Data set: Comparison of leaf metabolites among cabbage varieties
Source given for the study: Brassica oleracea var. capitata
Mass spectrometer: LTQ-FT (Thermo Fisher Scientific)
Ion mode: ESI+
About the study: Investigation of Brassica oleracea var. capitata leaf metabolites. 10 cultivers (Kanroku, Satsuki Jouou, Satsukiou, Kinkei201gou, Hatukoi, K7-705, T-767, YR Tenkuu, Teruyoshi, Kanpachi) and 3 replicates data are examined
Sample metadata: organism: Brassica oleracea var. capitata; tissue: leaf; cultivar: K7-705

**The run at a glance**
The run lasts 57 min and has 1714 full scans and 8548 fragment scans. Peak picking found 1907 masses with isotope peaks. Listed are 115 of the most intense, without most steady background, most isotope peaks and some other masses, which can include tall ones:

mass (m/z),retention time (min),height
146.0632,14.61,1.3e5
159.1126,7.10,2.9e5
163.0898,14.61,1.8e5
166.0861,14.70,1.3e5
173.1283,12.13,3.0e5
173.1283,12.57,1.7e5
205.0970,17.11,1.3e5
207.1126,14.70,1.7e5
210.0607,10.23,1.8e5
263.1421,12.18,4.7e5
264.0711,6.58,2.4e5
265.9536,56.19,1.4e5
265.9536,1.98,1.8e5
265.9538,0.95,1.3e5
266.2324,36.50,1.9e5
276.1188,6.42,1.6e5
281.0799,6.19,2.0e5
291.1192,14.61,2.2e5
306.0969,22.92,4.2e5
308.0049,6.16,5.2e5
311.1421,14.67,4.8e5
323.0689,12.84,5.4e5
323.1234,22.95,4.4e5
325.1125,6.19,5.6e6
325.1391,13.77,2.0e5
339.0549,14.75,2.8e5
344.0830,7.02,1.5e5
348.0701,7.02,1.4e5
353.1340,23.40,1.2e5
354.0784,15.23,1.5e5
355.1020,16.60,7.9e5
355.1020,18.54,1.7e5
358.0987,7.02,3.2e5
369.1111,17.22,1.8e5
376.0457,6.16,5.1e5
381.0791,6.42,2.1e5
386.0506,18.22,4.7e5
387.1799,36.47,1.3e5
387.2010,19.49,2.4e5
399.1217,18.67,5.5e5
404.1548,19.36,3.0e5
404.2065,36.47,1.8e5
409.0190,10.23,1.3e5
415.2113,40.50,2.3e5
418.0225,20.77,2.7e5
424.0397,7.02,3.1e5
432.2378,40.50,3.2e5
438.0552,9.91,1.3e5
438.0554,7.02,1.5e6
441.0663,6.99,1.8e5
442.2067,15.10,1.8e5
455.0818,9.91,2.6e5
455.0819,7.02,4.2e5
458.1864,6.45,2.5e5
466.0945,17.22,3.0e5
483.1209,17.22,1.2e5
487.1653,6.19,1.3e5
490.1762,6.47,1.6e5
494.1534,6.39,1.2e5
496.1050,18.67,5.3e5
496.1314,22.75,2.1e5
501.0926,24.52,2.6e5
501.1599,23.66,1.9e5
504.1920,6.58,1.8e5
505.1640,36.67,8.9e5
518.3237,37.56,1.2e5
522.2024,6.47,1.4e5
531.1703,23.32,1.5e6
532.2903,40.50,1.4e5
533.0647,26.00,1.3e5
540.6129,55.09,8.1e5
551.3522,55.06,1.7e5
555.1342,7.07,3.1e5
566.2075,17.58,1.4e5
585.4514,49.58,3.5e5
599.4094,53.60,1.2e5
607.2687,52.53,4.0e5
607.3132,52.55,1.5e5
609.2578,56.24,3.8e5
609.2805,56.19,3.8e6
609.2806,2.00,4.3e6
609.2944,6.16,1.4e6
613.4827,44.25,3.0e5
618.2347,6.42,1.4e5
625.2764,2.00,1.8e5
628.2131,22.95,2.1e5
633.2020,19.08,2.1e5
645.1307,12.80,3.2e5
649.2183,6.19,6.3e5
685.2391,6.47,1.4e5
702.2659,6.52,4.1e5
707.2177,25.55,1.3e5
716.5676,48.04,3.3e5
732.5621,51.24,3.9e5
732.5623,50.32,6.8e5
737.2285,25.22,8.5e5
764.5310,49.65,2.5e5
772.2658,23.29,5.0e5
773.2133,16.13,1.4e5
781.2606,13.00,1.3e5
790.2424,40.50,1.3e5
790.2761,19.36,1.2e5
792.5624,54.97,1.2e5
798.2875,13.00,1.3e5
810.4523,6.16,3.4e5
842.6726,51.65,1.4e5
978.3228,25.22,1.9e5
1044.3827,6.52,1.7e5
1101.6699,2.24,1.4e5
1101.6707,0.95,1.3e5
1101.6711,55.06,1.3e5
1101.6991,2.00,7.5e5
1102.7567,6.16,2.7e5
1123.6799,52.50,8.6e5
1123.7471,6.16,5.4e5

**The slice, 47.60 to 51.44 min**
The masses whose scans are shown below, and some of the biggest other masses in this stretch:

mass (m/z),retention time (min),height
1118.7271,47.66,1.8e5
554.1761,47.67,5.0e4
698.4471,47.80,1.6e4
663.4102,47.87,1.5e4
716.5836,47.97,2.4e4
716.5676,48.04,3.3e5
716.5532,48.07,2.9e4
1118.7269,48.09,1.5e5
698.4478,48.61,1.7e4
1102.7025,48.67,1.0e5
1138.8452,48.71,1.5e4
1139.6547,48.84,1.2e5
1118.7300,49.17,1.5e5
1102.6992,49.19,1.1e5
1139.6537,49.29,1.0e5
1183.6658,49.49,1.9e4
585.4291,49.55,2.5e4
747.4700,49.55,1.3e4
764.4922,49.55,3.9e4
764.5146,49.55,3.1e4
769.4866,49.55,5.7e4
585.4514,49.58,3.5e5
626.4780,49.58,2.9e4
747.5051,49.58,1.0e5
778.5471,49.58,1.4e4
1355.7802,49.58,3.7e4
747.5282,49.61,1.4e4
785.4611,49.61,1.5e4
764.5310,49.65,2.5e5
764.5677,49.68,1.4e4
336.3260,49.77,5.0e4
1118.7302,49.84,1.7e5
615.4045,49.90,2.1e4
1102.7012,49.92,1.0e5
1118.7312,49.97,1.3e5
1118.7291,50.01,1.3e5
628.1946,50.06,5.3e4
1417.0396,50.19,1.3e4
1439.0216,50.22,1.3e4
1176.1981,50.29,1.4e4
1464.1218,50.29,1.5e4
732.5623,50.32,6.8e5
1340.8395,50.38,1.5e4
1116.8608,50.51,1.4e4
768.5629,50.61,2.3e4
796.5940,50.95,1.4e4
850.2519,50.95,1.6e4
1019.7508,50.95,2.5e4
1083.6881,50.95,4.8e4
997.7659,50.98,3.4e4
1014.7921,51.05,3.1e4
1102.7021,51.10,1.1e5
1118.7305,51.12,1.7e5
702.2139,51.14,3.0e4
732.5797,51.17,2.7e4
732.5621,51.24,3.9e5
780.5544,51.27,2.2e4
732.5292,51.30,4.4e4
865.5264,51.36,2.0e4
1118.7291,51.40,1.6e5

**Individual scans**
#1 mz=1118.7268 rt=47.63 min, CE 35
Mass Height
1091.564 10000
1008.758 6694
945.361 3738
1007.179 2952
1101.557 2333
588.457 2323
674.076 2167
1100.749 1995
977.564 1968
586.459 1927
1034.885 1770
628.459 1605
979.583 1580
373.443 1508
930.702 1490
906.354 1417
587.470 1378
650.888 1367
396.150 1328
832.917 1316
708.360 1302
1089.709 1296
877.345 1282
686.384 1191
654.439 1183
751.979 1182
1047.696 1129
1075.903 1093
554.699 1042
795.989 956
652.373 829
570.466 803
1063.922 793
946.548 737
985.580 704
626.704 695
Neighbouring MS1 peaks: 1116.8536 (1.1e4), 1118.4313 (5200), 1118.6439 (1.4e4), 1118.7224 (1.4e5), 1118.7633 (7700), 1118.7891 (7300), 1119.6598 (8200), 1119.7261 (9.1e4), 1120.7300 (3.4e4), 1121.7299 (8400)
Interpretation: Tentative composition C60H96N9O11+. This ion alone may not settle the call. Some main peaks are unassigned, so the spectrum may be mixed.

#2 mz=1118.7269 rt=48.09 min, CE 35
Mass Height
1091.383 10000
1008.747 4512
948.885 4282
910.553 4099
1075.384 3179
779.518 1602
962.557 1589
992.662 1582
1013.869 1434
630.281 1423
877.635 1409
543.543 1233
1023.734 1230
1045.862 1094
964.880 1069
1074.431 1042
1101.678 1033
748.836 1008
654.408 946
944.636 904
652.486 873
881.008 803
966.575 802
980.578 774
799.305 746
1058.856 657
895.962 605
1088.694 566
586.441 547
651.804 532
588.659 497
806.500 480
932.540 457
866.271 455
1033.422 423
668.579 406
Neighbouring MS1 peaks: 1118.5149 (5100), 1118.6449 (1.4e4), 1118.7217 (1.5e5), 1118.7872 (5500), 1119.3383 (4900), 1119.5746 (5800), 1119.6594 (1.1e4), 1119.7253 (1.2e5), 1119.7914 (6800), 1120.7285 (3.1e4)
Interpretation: Tentative composition C60H96N9O11+. This ion alone may not settle the call. Some main peaks are unassigned, so the spectrum may be mixed.

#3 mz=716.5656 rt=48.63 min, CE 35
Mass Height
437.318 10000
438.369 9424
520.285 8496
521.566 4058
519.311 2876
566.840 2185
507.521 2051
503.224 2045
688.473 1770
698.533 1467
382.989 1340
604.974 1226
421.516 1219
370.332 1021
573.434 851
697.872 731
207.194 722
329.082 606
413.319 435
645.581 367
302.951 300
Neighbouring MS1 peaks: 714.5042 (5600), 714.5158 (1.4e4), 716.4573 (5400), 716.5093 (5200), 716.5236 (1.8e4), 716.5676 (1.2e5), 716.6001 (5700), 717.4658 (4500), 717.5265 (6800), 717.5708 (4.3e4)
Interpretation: Tentative composition C40H78NO9+. A better scan would help confirm this. Some main peaks are unassigned, so the spectrum may be mixed.

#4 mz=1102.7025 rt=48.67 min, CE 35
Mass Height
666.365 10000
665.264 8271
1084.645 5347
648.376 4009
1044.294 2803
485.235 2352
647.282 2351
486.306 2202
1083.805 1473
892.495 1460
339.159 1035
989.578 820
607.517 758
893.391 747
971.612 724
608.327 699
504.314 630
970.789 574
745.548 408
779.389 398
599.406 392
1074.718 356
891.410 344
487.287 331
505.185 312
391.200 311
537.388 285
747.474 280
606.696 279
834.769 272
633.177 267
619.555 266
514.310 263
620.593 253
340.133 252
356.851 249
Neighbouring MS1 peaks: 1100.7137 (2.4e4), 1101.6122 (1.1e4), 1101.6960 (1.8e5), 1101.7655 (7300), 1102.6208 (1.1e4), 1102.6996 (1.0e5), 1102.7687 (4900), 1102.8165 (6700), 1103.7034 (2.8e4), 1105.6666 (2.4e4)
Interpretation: [M+H]+ of C60H92N8O11; a weak lead is Aureobasidin A, CCC(C)C1NC(=O)C2CCCN2C(=O)C(Cc2ccccc2)N(C)C(=O)C(Cc2ccccc2)NC(=O)C(C(C)C)N(C)C(=O)C(C(C)CC)OC(=O)C(C(C)(C)O)N(C)C(=O)C(CC(C)C)NC(=O)C(C(C)C)N(C)C1=O or something close to it. What was isolated is the M+1 isotope of that ion.

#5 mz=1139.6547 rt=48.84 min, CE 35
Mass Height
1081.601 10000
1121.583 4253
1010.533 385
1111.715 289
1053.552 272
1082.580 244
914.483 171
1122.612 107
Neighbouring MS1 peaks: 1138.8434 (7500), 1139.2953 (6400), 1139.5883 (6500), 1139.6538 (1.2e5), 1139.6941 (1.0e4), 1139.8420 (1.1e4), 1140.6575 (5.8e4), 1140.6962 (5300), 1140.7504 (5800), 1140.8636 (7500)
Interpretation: [M+K]+ of C60H92N8O11; a weak lead is Aureobasidin A, CCC(C)C1NC(=O)C2CCCN2C(=O)C(Cc2ccccc2)N(C)C(=O)C(Cc2ccccc2)NC(=O)C(C(C)C)N(C)C(=O)C(C(C)CC)OC(=O)C(C(C)(C)O)N(C)C(=O)C(CC(C)C)NC(=O)C(C(C)C)N(C)C1=O or something close to it. This ion alone may not settle the call.

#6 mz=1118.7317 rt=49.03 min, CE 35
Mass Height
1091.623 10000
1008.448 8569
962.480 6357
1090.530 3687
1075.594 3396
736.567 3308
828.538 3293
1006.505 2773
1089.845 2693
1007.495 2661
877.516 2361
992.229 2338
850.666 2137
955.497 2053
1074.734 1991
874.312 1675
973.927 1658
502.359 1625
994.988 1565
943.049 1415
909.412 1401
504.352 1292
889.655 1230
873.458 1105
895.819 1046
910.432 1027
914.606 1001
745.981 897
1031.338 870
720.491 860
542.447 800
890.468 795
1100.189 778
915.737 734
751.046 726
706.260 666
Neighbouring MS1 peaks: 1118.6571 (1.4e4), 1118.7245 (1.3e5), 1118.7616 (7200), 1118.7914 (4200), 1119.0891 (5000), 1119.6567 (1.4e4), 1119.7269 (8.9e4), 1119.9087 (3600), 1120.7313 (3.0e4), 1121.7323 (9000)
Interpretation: Tentative composition C60H96N9O11+. This ion alone may not settle the call. Some main peaks are unassigned, so the spectrum may be mixed.

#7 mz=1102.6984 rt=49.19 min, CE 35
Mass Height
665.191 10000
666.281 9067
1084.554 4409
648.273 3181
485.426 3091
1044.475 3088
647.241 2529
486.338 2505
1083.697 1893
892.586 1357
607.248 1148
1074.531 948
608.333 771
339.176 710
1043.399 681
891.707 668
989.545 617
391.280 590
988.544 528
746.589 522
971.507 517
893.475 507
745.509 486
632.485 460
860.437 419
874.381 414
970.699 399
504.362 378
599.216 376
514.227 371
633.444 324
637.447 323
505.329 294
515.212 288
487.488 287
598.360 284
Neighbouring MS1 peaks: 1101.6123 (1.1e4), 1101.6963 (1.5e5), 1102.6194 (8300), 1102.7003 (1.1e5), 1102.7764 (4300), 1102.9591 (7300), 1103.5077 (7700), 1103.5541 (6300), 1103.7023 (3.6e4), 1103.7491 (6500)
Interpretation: [M+H]+ of C60H92N8O11; a weak lead is Aureobasidin A, CCC(C)C1NC(=O)C2CCCN2C(=O)C(Cc2ccccc2)N(C)C(=O)C(Cc2ccccc2)NC(=O)C(C(C)C)N(C)C(=O)C(C(C)CC)OC(=O)C(C(C)(C)O)N(C)C(=O)C(CC(C)C)NC(=O)C(C(C)C)N(C)C1=O or something close to it. What was isolated is the M+1 isotope of that ion.

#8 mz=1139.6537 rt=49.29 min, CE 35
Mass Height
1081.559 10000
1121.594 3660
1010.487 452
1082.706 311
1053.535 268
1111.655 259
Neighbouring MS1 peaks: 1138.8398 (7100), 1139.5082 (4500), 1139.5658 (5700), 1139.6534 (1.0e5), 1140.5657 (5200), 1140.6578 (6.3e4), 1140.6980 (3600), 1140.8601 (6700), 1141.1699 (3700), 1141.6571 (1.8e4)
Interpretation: Tentative composition C60H92KN8O11+. This ion alone may not settle the call. Some main peaks are unassigned, so the spectrum may be mixed.

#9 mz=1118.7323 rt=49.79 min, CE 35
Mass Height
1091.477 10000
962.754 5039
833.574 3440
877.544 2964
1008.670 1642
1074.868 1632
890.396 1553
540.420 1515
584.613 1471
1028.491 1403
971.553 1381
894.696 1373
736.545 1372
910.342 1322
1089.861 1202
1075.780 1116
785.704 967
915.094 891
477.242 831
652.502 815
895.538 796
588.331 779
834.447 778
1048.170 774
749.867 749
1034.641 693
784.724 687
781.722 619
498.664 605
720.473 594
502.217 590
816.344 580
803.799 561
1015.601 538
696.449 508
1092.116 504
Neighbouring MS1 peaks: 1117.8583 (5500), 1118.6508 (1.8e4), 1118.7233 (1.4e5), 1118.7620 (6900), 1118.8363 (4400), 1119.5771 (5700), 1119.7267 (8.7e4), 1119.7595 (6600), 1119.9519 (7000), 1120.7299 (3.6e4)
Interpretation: Tentative composition C60H96N9O11+. This ion alone may not settle the call. Some main peaks are unassigned, so the spectrum may be mixed.

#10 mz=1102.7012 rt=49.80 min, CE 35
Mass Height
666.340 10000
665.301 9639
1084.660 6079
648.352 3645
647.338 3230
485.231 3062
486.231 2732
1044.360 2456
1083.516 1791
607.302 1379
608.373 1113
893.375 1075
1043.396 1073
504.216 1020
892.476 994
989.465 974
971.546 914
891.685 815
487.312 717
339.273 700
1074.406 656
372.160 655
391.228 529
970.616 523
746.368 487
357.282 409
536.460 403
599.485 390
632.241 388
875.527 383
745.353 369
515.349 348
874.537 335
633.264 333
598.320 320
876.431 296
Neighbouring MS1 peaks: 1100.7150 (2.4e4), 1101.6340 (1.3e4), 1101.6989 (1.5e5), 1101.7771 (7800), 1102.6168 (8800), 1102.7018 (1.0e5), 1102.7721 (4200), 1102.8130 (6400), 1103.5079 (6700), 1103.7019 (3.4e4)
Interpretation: [M+H]+ of C60H92N8O11; a weak lead is Aureobasidin A, CCC(C)C1NC(=O)C2CCCN2C(=O)C(Cc2ccccc2)N(C)C(=O)C(Cc2ccccc2)NC(=O)C(C(C)C)N(C)C(=O)C(C(C)CC)OC(=O)C(C(C)(C)O)N(C)C(=O)C(CC(C)C)NC(=O)C(C(C)C)N(C)C1=O or something close to it. What was isolated is the M+1 isotope of that ion.

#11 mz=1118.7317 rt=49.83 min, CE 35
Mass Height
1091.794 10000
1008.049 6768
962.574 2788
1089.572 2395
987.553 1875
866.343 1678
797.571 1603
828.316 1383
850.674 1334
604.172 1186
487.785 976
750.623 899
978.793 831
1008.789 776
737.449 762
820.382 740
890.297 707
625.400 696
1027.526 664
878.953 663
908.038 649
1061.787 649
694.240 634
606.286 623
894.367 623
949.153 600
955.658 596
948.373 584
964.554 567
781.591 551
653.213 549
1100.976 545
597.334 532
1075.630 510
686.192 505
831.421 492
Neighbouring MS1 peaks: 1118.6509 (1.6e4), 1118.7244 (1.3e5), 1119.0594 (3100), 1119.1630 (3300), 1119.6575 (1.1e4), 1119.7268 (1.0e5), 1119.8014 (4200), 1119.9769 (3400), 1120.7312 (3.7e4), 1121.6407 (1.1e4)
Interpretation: Tentative composition C60H96N9O11+. This ion alone may not settle the call. Some main peaks are unassigned, so the spectrum may be mixed.

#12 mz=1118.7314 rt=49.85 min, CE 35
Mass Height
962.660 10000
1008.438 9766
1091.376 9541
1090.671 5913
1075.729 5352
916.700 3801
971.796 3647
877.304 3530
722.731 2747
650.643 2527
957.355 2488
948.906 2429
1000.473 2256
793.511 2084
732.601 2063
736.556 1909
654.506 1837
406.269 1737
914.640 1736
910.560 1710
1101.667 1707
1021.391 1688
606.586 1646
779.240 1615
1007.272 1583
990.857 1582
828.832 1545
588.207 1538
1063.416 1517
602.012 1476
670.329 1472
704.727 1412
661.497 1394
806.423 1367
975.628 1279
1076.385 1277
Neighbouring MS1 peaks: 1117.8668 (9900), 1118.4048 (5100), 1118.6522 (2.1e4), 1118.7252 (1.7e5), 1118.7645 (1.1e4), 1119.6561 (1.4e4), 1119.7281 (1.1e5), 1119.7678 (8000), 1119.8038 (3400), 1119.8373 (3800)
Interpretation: Tentative composition C60H96N9O11+. This ion alone may not settle the call. Some main peaks are unassigned, so the spectrum may be mixed.

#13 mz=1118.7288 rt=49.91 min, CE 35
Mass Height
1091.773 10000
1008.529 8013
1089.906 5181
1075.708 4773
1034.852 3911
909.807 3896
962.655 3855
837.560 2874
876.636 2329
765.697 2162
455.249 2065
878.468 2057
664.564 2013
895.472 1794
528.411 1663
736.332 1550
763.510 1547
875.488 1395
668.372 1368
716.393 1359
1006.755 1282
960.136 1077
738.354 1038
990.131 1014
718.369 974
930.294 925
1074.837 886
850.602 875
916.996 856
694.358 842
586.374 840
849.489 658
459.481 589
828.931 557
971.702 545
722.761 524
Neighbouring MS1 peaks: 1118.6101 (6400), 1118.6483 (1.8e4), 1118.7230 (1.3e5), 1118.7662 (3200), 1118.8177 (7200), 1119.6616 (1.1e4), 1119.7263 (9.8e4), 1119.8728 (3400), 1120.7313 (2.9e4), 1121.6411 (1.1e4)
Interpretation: Tentative composition C60H96N9O11+. This ion alone may not settle the call. Some main peaks are unassigned, so the spectrum may be mixed.

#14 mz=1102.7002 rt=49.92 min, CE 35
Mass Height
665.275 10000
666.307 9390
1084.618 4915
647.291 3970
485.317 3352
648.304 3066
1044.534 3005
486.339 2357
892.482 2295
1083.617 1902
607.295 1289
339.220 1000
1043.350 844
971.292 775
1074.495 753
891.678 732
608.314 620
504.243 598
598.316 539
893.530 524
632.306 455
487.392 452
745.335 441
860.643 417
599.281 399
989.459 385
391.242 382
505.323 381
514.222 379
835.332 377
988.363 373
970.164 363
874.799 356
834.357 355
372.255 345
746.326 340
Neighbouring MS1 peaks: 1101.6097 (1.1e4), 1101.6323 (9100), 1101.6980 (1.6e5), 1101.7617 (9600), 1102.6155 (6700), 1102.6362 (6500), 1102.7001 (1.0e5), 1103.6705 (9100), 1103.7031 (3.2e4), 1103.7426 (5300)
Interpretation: [M+H]+ of C60H92N8O11; a weak lead is Aureobasidin A, CCC(C)C1NC(=O)C2CCCN2C(=O)C(Cc2ccccc2)N(C)C(=O)C(Cc2ccccc2)NC(=O)C(C(C)C)N(C)C(=O)C(C(C)CC)OC(=O)C(C(C)(C)O)N(C)C(=O)C(CC(C)C)NC(=O)C(C(C)C)N(C)C1=O or something close to it. What was isolated is the M+1 isotope of that ion.

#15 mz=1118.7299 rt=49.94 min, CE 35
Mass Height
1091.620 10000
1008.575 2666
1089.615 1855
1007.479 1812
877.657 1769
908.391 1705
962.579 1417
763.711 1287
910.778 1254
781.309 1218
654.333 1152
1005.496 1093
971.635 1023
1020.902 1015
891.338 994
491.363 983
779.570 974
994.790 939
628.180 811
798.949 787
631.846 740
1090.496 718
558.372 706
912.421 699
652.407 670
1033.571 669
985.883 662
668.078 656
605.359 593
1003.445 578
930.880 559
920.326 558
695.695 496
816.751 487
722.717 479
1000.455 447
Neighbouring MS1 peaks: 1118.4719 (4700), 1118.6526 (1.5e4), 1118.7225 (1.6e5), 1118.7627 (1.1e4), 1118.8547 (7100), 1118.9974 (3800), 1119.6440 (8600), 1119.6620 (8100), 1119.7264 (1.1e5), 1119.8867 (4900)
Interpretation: Tentative composition C60H96N9O11+. This ion alone may not settle the call. Some main peaks are unassigned, so the spectrum may be mixed.

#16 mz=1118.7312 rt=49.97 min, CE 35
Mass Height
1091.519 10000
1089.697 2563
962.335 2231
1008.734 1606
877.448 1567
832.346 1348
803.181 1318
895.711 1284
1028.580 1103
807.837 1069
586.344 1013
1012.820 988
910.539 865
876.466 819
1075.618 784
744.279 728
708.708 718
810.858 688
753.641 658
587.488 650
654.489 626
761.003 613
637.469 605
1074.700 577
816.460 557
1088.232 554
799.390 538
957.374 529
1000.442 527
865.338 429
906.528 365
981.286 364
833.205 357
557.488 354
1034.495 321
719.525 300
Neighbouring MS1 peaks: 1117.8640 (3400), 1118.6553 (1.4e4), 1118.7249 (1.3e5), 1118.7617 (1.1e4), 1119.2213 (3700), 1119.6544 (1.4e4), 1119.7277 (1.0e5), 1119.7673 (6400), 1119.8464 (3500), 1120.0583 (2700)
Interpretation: Tentative composition C60H96N9O11+. This ion alone may not settle the call. Some main peaks are unassigned, so the spectrum may be mixed.

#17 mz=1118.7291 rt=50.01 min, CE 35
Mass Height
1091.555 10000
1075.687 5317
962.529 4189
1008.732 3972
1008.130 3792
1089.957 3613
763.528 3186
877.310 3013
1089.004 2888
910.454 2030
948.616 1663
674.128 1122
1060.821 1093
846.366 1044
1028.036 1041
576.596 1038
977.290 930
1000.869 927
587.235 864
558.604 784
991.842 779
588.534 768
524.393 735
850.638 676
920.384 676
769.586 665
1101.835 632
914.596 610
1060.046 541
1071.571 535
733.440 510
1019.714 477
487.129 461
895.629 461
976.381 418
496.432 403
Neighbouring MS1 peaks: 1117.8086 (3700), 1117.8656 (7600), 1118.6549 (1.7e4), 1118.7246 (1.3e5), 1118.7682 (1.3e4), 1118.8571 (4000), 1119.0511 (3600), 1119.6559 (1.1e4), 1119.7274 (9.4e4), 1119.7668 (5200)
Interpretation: Tentative composition C60H96N9O11+. This ion alone may not settle the call. Some main peaks are unassigned, so the spectrum may be mixed.

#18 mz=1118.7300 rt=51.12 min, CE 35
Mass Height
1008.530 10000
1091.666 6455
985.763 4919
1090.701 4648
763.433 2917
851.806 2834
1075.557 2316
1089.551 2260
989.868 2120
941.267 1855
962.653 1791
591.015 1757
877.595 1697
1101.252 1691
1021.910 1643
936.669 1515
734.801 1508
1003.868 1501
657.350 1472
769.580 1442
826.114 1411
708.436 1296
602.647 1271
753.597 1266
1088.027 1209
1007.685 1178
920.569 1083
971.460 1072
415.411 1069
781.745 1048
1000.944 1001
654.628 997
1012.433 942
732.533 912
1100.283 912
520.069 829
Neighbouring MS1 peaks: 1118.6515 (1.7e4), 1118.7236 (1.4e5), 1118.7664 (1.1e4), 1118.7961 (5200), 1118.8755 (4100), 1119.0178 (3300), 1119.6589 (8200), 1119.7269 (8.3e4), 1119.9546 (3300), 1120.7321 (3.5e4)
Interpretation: Tentative composition C60H96N9O11+. This ion alone may not settle the call. Some main peaks are unassigned, so the spectrum may be mixed.

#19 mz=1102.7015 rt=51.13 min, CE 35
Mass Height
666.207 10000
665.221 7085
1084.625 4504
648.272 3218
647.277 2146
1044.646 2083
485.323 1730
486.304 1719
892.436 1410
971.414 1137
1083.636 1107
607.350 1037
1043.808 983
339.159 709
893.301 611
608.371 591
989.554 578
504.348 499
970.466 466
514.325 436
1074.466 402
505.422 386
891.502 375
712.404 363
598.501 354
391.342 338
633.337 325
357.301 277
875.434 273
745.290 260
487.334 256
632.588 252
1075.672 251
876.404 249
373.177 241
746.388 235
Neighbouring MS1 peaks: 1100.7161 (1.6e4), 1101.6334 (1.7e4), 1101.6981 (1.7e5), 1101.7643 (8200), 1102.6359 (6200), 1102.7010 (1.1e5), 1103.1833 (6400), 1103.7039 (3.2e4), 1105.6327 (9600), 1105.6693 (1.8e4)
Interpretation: [M+H]+ of C60H92N8O11; a weak lead is Aureobasidin A, CCC(C)C1NC(=O)C2CCCN2C(=O)C(Cc2ccccc2)N(C)C(=O)C(Cc2ccccc2)NC(=O)C(C(C)C)N(C)C(=O)C(C(C)CC)OC(=O)C(C(C)(C)O)N(C)C(=O)C(CC(C)C)NC(=O)C(C(C)C)N(C)C1=O or something close to it. Class: Peptidomimetics. What was isolated is the M+1 isotope of that ion.

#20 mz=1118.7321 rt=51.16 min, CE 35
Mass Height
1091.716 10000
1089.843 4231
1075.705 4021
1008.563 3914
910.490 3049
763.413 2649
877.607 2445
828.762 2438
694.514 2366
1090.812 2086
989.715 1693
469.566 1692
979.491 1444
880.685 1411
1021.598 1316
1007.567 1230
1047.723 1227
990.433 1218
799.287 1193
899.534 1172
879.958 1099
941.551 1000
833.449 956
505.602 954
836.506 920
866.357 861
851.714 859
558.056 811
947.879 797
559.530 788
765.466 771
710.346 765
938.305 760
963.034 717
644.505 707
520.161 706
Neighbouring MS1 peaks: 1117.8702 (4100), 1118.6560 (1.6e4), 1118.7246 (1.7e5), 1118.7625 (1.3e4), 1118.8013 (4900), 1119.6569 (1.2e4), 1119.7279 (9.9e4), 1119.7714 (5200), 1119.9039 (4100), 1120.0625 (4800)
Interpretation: Tentative composition C60H96N9O11+. This ion alone may not settle the call.

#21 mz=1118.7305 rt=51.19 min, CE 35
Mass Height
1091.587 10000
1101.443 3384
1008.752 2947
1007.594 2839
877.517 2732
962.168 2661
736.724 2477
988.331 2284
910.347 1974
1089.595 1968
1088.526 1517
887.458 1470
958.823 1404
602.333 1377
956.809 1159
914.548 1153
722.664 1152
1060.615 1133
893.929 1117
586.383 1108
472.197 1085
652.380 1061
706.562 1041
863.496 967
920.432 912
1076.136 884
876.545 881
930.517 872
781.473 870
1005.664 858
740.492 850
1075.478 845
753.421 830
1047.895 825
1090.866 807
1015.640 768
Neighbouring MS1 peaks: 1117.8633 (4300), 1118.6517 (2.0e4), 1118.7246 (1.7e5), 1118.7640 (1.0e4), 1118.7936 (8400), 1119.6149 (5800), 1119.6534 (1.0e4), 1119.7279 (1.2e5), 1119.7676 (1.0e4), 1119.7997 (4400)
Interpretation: Tentative composition C60H96N9O11+. This ion alone may not settle the call. Some main peaks are unassigned, so the spectrum may be mixed.

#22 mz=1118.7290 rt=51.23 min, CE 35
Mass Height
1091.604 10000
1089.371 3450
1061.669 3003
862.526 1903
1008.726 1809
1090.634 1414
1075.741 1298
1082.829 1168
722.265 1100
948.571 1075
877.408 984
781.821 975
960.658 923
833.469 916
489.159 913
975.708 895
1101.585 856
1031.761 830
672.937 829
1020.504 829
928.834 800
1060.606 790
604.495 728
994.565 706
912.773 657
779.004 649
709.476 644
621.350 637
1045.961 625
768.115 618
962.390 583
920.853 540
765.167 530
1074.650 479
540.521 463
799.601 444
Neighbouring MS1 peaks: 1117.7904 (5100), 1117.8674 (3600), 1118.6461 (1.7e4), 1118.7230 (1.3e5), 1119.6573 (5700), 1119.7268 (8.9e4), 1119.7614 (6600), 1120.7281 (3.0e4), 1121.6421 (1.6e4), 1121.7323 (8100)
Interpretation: Tentative composition C60H96N9O11+. This ion alone may not settle the call. Some main peaks are unassigned, so the spectrum may be mixed.

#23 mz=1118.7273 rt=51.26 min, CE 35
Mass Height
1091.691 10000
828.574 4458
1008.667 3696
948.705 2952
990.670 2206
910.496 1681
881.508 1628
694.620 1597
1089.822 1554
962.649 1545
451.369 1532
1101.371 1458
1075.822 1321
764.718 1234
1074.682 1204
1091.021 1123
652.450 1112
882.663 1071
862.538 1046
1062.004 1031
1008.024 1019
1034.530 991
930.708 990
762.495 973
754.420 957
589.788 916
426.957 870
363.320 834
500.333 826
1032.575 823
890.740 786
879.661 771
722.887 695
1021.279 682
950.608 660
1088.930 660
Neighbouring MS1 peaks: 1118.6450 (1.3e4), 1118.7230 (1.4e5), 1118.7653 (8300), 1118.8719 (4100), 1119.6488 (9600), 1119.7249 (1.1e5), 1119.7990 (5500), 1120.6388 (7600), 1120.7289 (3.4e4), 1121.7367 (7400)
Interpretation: Tentative composition C60H96N9O11+. This ion alone may not settle the call.
Annotated peaks: 910.496 C45H68N9O11+ | 1074.682 C59H92N7O11+ (loss of CH4N2)

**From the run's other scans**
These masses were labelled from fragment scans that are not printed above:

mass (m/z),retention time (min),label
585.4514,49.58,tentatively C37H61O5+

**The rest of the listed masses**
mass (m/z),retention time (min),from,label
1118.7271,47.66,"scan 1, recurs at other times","tentatively C60H96N9O11+ (the spectrum may be mixed) (perhaps background, or a peak's tail)"
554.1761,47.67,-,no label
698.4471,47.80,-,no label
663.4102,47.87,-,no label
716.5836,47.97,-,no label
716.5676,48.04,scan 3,tentatively C40H78NO9+ (the spectrum may be mixed)
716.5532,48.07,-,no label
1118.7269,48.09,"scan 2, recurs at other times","tentatively C60H96N9O11+ (the spectrum may be mixed) (perhaps background, or a peak's tail)"
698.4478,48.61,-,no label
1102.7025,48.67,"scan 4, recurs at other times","perhaps an isotope peak of C60H93N8O11+ (perhaps background, or a peak's tail)"
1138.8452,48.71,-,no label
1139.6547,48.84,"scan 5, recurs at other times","tentatively Aureobasidin A or an isomer, C60H92N8O11 [M+K]+ (perhaps background, or a peak's tail)"
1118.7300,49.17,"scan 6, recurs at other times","tentatively C60H96N9O11+ (the spectrum may be mixed) (perhaps background, or a peak's tail)"
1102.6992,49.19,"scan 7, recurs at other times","perhaps an isotope peak of C60H93N8O11+ (perhaps background, or a peak's tail)"
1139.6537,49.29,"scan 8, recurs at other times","tentatively C60H92KN8O11+ (the spectrum may be mixed) (perhaps background, or a peak's tail)"
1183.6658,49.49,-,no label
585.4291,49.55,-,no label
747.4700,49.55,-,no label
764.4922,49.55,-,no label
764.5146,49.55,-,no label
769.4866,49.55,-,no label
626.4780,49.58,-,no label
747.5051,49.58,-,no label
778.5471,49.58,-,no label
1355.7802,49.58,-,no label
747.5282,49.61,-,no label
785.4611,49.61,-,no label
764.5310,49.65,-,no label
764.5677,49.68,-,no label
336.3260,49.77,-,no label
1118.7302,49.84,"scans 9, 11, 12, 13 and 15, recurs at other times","tentatively C60H96N9O11+ (the spectrum may be mixed) (perhaps background, or a peak's tail)"
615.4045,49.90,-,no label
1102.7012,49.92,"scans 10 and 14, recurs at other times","perhaps an isotope peak of C60H93N8O11+ (perhaps background, or a peak's tail)"
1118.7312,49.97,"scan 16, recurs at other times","tentatively C60H96N9O11+ (the spectrum may be mixed) (perhaps background, or a peak's tail)"
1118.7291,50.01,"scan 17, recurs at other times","tentatively C60H96N9O11+ (the spectrum may be mixed) (perhaps background, or a peak's tail)"
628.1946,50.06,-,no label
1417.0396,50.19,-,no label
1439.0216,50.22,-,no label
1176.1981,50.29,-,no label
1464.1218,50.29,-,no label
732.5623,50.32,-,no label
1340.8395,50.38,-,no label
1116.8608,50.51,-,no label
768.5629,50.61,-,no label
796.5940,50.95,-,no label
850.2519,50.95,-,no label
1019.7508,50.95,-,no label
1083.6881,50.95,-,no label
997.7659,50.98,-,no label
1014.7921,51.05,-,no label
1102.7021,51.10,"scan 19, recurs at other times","perhaps an isotope peak of C60H93N8O11+ (perhaps background, or a peak's tail)"
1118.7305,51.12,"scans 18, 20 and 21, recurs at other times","tentatively C60H96N9O11+ (the spectrum may be mixed) (perhaps background, or a peak's tail)"
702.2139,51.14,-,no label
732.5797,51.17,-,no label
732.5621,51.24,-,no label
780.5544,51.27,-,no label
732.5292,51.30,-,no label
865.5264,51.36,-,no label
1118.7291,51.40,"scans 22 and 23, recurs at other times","tentatively C60H96N9O11+ (the spectrum may be mixed) (perhaps background, or a peak's tail)"